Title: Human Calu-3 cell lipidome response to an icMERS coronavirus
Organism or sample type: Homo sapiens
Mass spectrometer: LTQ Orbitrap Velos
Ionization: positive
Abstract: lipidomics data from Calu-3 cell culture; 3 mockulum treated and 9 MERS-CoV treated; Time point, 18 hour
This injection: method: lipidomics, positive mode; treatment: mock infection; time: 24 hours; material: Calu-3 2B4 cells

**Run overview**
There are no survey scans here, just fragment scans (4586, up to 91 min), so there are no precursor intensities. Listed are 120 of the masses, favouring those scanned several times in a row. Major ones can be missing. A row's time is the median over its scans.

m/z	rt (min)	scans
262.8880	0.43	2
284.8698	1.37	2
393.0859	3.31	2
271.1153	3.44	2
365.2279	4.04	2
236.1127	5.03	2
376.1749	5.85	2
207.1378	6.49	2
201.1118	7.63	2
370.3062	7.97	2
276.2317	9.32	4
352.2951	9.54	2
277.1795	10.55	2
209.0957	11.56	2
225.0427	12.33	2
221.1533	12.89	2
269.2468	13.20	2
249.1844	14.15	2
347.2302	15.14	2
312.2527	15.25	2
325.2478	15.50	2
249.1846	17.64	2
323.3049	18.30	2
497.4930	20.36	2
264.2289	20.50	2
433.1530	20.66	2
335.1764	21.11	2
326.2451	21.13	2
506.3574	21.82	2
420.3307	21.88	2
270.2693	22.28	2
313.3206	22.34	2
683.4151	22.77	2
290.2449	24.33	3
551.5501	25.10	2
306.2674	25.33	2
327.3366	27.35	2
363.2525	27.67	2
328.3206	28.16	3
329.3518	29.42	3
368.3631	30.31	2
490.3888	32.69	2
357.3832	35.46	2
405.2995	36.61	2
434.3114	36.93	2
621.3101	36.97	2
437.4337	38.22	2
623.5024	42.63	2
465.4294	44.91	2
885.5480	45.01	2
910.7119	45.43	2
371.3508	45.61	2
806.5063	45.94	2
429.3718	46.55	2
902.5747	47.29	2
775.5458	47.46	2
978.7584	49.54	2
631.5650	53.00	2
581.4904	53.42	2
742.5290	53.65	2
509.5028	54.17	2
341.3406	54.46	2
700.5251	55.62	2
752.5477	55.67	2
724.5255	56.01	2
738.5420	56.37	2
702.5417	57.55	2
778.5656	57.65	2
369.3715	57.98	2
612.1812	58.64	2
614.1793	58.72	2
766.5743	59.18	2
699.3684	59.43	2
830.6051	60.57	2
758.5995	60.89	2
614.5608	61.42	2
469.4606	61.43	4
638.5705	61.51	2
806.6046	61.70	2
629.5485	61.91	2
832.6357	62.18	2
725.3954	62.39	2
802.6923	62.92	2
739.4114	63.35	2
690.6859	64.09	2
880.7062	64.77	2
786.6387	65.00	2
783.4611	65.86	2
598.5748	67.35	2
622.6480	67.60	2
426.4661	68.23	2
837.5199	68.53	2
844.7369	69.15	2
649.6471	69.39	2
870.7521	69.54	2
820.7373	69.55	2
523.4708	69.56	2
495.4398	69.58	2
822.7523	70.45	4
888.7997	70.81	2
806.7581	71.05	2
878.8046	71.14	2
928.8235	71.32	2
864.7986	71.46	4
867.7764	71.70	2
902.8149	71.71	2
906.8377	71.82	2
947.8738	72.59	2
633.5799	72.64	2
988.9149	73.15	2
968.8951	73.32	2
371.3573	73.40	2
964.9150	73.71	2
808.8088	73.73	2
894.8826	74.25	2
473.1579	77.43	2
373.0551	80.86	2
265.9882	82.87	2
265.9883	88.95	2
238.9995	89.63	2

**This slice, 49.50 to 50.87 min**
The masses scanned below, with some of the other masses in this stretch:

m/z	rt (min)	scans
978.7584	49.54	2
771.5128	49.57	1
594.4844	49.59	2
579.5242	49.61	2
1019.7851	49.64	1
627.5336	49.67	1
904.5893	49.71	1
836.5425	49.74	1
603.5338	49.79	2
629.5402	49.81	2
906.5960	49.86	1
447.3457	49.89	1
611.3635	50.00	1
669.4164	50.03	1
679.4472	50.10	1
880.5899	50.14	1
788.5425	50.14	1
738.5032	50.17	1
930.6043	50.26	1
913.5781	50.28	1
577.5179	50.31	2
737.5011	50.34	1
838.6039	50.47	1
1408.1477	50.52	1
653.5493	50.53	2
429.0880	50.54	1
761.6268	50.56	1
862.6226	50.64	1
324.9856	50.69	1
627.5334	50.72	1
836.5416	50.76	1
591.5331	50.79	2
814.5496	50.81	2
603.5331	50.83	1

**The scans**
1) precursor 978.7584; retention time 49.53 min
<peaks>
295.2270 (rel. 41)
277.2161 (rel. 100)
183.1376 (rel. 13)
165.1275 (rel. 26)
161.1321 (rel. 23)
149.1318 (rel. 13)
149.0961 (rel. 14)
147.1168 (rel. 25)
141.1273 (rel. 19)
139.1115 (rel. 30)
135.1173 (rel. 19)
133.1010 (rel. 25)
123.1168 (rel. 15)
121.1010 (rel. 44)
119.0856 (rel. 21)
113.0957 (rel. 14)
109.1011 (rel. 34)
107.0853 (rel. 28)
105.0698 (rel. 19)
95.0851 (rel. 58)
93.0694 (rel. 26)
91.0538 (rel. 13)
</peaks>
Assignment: Likely formula C57H100O11 ([M+NH4]+, ion C57H104NO11+). Estimated probability 0.76. Likely class: Glycerolipids.
Annotated peaks:
  91.0538 C7H7+
  93.0694 C7H9+
  95.0851 C7H11+
  105.0698 C8H9+
  107.0853 C8H11+
  109.1011 C8H13+
  113.0957 C7H13O+
  119.0856 C9H11+
  121.1010 C9H13+
  123.1168 C9H15+
  133.1010 C10H13+
  135.1173 C10H15+
  139.1115 C9H15O+
  141.1273 C9H17O+
  147.1168 C11H15+
  149.0961 C10H13O+
  149.1318 C11H17+
  161.1321 C12H17+
  165.1275 C11H17O+
  183.1376 C11H19O2+
  277.2161 C18H29O2+
  295.2270 C18H31O3+

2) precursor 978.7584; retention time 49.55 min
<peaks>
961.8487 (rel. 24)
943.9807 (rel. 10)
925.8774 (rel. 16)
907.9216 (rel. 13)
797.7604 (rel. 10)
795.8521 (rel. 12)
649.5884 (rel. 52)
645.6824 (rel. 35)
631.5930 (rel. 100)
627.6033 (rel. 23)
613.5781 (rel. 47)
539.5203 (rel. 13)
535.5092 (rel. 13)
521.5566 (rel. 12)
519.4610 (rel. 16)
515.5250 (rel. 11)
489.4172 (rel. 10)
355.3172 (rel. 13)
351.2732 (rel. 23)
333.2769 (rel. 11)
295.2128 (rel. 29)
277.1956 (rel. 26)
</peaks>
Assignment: Ion formula probably C57H104NO11+. This scan alone may not settle the call.

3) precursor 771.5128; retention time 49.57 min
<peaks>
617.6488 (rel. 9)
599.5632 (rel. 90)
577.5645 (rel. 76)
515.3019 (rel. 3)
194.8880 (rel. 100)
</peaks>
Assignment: Ion formula probably C42H76O10P+. This scan alone may not settle the call. Much of the strong signal is not assigned to this ion.

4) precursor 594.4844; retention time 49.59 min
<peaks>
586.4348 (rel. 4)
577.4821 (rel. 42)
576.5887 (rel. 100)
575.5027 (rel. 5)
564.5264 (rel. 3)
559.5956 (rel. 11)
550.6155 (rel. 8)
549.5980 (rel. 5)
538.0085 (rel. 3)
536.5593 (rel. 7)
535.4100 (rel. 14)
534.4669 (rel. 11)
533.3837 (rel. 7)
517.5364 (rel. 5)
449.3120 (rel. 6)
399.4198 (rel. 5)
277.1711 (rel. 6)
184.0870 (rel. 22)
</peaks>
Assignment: Ion formula C32H69NO6P+; adduct and structure open. This scan alone may not settle the call.

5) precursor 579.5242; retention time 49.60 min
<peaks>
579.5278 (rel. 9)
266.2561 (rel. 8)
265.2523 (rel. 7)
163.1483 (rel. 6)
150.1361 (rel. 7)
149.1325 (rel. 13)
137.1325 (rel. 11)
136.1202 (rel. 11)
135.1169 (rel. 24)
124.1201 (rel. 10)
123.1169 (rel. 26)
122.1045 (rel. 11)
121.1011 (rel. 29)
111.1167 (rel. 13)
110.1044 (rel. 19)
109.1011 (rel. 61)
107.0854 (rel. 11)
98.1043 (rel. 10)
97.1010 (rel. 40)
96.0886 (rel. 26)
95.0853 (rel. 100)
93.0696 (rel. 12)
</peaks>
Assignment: Low-mass fragments fit 163.1483 C12H19+, 149.1325 C11H17+, 137.1325 C10H17+, 135.1169 C10H15+, 123.1169 C9H15+, 121.1011 C9H13+, 111.1167 C8H15+, 109.1011 C8H13+, 107.0854 C8H11+, 97.1010 C7H13+, 95.0853 C7H11+, 93.0696 C7H9+. Candidate ion formulas, none certain: C39H67N2O+, score 0.16. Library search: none.

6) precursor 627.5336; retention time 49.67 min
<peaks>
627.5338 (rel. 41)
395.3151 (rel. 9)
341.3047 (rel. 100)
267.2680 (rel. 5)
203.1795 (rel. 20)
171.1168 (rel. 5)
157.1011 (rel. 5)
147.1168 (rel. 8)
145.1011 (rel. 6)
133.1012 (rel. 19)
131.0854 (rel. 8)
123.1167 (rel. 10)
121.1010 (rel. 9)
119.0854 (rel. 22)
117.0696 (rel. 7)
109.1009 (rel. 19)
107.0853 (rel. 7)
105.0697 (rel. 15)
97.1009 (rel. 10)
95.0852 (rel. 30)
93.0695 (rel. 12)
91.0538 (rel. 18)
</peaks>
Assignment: Ion formula probably C41H71O4+.
Annotated peaks:
  91.0538 C7H7+
  93.0695 C7H9+
  95.0852 C7H11+
  97.1009 C7H13+
  105.0697 C8H9+
  107.0853 C8H11+
  109.1009 C8H13+
  117.0696 C9H9+
  119.0854 C9H11+
  121.1010 C9H13+
  123.1167 C9H15+
  131.0854 C10H11+
  133.1012 C10H13+
  145.1011 C11H13+
  147.1168 C11H15+
  157.1011 C12H13+
  171.1168 C13H15+
  203.1795 C15H23+
  267.2680 C18H35O+
  341.3047 C21H41O3+
  395.3151 C24H43O4+
  627.5338 precursor

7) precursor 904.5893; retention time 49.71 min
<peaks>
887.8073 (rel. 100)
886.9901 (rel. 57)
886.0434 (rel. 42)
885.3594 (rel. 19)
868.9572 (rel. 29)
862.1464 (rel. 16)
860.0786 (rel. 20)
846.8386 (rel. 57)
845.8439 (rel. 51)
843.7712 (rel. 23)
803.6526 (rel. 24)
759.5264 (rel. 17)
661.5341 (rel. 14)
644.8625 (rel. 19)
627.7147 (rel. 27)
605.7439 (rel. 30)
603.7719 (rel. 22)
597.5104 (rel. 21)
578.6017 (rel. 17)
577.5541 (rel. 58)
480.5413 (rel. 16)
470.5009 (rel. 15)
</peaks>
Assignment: Ion formula probably C47H87NO13P+. Much of the strong signal is not assigned to this ion.

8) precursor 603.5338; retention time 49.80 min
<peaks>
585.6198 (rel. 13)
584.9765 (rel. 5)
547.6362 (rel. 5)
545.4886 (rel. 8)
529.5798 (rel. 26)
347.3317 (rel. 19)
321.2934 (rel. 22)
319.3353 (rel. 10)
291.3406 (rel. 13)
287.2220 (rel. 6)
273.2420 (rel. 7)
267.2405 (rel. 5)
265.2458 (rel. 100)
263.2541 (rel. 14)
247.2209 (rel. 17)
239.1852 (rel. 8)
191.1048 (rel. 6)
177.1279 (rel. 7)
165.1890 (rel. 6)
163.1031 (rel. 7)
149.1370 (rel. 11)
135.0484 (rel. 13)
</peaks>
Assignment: Ion formula probably C39H71O4+. Much of the strong signal is not assigned to this ion.

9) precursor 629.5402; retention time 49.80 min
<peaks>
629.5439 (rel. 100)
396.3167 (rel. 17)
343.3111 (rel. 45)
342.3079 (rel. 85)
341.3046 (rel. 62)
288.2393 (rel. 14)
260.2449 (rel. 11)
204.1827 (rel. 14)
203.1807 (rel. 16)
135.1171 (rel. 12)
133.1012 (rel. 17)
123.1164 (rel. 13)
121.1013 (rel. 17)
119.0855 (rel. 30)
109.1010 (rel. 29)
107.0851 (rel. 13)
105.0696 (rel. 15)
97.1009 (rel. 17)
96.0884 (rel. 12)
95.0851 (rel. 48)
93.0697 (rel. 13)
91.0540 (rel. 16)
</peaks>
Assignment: Ion formula probably C41H71O4+. What was isolated is the M+2 isotope of that ion. Estimated probability 0.76.

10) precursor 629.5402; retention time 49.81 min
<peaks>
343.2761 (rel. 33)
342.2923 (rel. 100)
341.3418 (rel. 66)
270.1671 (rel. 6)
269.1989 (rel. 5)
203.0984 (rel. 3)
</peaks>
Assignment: Ion formula probably C41H71O4+.

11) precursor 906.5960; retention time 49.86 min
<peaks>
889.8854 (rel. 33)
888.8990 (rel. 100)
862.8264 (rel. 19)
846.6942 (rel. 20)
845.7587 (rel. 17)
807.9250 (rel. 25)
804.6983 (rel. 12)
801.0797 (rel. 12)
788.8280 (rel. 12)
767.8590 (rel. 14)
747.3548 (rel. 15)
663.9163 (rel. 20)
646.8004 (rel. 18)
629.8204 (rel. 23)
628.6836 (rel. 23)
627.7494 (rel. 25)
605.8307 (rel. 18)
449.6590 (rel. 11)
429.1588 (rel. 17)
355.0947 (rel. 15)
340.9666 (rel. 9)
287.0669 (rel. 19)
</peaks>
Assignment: Ion formula probably C47H87NO13P+. What was isolated is the M+2 isotope of that ion.

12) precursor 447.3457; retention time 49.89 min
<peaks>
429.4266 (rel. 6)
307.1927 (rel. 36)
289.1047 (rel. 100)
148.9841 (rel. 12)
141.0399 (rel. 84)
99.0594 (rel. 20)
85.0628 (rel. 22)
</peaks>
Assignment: Ion formula probably C28H47O4+. This scan alone may not settle the call. Much of the strong signal is not assigned to this ion.

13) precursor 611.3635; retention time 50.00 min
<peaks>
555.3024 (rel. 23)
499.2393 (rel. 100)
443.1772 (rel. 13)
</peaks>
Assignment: Ion formula probably C40H52O3P+. Estimated probability 0.66. Likely class: Benzene and substituted derivatives.
Chance of each structure for C40H51O3P [M+H]+:
  CC(C)(C)c1ccc(OP(Oc2ccc(-c3ccccc3)cc2)Oc2ccc(C(C)(C)C)cc2C(C)(C)C)c(C(C)(C)C)c1 (in silico) 10%
  none of these 90%
Annotated peaks:
  443.1772 C28H28O3P+
  499.2393 C32H36O3P+
  555.3024 C36H44O3P+

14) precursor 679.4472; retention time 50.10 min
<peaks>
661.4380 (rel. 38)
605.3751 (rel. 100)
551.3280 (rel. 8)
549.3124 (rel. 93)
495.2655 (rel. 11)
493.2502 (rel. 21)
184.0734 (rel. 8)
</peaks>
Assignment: Losses from the precursor: H2O to 661.4380. Candidate ion formulas, none certain: C42H64O5P+, score 0.50; C32H63N4O11+, score 0.16. Top candidate: [M+H]+ of C42H63O5P. Assuming C42H64O5P+: assigned ions: 661.4380 C42H62O4P+, 605.3751 C38H54O4P+, 551.3280 C34H48O4P+, 549.3124 C34H46O4P+, 495.2655 C30H40O4P+, 493.2502 C30H38O4P+. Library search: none.

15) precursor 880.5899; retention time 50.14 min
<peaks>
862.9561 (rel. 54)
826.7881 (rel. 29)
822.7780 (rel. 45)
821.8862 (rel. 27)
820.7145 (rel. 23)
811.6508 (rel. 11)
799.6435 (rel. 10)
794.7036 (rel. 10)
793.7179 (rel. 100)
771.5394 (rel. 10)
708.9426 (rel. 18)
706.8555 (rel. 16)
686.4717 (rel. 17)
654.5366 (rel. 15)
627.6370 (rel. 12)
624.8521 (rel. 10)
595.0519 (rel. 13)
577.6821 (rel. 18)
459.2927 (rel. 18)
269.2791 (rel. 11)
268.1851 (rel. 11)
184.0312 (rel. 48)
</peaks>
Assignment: Ion formula probably C45H87NO13P+. Much of the strong signal is not assigned to this ion.

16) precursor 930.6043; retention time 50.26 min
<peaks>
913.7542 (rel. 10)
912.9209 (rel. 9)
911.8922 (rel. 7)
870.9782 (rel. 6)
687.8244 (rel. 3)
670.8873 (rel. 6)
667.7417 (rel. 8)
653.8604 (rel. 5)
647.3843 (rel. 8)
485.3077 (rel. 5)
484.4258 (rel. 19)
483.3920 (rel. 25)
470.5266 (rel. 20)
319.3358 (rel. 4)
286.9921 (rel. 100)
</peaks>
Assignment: Ion formula probably C49H89NO13P+.

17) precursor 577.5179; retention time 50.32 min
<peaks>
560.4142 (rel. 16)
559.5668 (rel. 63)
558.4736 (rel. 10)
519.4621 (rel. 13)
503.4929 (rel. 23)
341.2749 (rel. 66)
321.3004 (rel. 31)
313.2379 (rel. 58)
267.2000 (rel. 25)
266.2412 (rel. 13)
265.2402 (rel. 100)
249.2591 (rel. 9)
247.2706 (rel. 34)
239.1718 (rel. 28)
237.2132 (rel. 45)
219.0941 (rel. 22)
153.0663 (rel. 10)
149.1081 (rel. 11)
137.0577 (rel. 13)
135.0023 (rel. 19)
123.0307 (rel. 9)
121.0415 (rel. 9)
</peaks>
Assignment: Ion formula probably C37H69O4+. This scan alone may not settle the call. Much of the strong signal is not assigned to this ion.

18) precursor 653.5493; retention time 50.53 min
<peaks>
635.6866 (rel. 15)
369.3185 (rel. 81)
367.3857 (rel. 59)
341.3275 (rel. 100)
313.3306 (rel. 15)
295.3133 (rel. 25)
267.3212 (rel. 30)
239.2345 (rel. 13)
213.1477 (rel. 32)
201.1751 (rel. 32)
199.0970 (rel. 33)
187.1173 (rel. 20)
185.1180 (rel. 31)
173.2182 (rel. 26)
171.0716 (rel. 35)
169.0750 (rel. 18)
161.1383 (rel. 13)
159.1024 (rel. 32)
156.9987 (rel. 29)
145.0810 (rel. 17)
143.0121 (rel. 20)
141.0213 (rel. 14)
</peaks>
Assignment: Ion formula C43H73O4+; adduct and structure open. This scan alone may not settle the call. Much of the strong signal is not assigned to this ion.

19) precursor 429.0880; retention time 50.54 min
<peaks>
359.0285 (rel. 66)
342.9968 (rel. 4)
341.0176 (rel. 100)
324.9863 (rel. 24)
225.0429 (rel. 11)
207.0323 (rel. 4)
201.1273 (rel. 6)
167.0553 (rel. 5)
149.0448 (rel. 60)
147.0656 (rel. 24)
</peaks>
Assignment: Reads as siloxane background ion. Estimated probability 0.95.

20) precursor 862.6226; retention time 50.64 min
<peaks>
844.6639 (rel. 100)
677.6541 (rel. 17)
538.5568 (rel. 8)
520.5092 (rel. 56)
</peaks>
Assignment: Ion formula C46H88NO13+; adduct and structure open. This scan alone may not settle the call. Much of the strong signal is not assigned to this ion.

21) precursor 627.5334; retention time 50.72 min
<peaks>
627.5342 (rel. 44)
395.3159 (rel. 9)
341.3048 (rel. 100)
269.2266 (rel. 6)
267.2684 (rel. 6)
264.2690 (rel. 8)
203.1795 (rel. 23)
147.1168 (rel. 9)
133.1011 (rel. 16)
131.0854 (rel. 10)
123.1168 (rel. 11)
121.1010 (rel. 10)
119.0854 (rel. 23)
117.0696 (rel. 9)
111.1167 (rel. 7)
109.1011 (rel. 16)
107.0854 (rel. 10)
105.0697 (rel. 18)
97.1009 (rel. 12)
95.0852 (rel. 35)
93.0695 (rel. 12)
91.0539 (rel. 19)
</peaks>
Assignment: Ion formula probably C41H71O4+.
Annotated peaks:
  91.0539 C7H7+
  93.0695 C7H9+
  95.0852 C7H11+
  97.1009 C7H13+
  105.0697 C8H9+
  107.0854 C8H11+
  109.1011 C8H13+
  111.1167 C8H15+
  117.0696 C9H9+
  119.0854 C9H11+
  121.1010 C9H13+
  123.1168 C9H15+
  131.0854 C10H11+
  133.1011 C10H13+
  147.1168 C11H15+
  203.1795 C15H23+
  267.2684 C18H35O+
  269.2266 C20H29+
  341.3048 C21H41O3+
  395.3159 C24H43O4+
  627.5342 precursor

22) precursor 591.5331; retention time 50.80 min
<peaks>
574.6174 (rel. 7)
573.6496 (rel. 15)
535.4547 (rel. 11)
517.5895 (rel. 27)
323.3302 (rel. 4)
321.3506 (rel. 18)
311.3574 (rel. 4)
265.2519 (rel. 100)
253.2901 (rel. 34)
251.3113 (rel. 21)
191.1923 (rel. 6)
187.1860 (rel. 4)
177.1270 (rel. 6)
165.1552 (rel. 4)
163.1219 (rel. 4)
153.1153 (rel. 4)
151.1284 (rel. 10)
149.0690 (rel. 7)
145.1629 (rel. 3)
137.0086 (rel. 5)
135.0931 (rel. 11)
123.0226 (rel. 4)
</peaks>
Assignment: Ion formula C38H71O4+; adduct and structure open.

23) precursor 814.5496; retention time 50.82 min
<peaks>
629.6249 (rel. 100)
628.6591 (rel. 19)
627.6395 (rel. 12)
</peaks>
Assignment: Ion formula probably C44H79NO10P+. What was isolated is the M+2 isotope of that ion.

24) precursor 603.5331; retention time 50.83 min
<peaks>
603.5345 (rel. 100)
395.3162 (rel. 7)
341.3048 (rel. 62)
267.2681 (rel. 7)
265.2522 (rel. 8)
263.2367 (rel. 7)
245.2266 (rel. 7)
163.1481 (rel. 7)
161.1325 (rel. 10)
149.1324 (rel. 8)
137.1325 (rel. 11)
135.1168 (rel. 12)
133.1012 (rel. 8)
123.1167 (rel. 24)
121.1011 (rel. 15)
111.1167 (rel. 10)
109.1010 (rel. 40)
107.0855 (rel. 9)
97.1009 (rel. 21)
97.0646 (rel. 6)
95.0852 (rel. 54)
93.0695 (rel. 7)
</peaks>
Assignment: Likely formula C39H72O5 ([M+H-H2O]+, ion C39H71O4+). Estimated probability 0.89. Likely class: Glycerolipids.
Annotated peaks:
  93.0695 C7H9+
  95.0852 C7H11+
  97.0646 C6H9O+
  97.1009 C7H13+
  107.0855 C8H11+
  109.1010 C8H13+
  111.1167 C8H15+
  121.1011 C9H13+
  123.1167 C9H15+
  133.1012 C10H13+
  135.1168 C10H15+
  137.1325 C10H17+
  149.1324 C11H17+
  161.1325 C12H17+
  163.1481 C12H19+
  245.2266 C18H29+
  263.2367 C18H31O+
  265.2522 C18H33O+
  267.2681 C18H35O+
  341.3048 C21H41O3+
  395.3162 C24H43O4+
  603.5345 precursor

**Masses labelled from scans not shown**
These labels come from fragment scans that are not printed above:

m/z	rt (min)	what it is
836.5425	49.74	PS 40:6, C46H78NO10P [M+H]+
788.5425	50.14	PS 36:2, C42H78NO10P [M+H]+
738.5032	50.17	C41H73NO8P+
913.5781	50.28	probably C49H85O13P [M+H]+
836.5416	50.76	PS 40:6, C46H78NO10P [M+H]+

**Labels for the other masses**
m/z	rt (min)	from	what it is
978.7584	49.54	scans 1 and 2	probably C57H100O11 [M+NH4]+
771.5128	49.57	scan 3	tentatively C42H76O10P+ (the spectrum may be mixed)
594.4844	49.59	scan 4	probably C32H69NO6P+
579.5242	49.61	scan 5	unknown
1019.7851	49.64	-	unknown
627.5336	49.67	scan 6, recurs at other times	tentatively C41H71O4+ (perhaps background, or a peak's tail)
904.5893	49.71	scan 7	tentatively C47H87NO13P+ (the spectrum may be mixed)
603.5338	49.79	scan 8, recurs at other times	tentatively C39H71O4+ (the spectrum may be mixed) (perhaps background, or a peak's tail)
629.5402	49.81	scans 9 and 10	perhaps an isotope peak of C41H71O4+
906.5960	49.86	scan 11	perhaps an isotope peak of C47H87NO13P+
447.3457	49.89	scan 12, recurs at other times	tentatively C28H47O4+ (the spectrum may be mixed) (perhaps background, or a peak's tail)
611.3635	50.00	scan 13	tentatively C40H52O3P+
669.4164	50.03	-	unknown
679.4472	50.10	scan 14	unknown
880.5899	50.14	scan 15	tentatively C45H87NO13P+ (the spectrum may be mixed)
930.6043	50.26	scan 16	tentatively C49H89NO13P+
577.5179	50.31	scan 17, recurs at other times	tentatively C37H69O4+ (the spectrum may be mixed) (perhaps background, or a peak's tail)
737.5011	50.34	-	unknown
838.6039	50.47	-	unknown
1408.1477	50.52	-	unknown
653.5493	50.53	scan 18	probably C43H73O4+ (the spectrum may be mixed)
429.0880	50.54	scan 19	probably a siloxane background ion
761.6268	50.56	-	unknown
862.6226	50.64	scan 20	probably C46H88NO13+ (the spectrum may be mixed)
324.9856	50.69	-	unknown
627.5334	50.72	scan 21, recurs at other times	tentatively C41H71O4+ (perhaps background, or a peak's tail)
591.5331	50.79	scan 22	probably C38H71O4+
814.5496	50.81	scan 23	perhaps an isotope peak of C44H79NO10P+
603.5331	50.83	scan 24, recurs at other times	probably C39H72O5 [M+H-H2O]+ (perhaps background, or a peak's tail)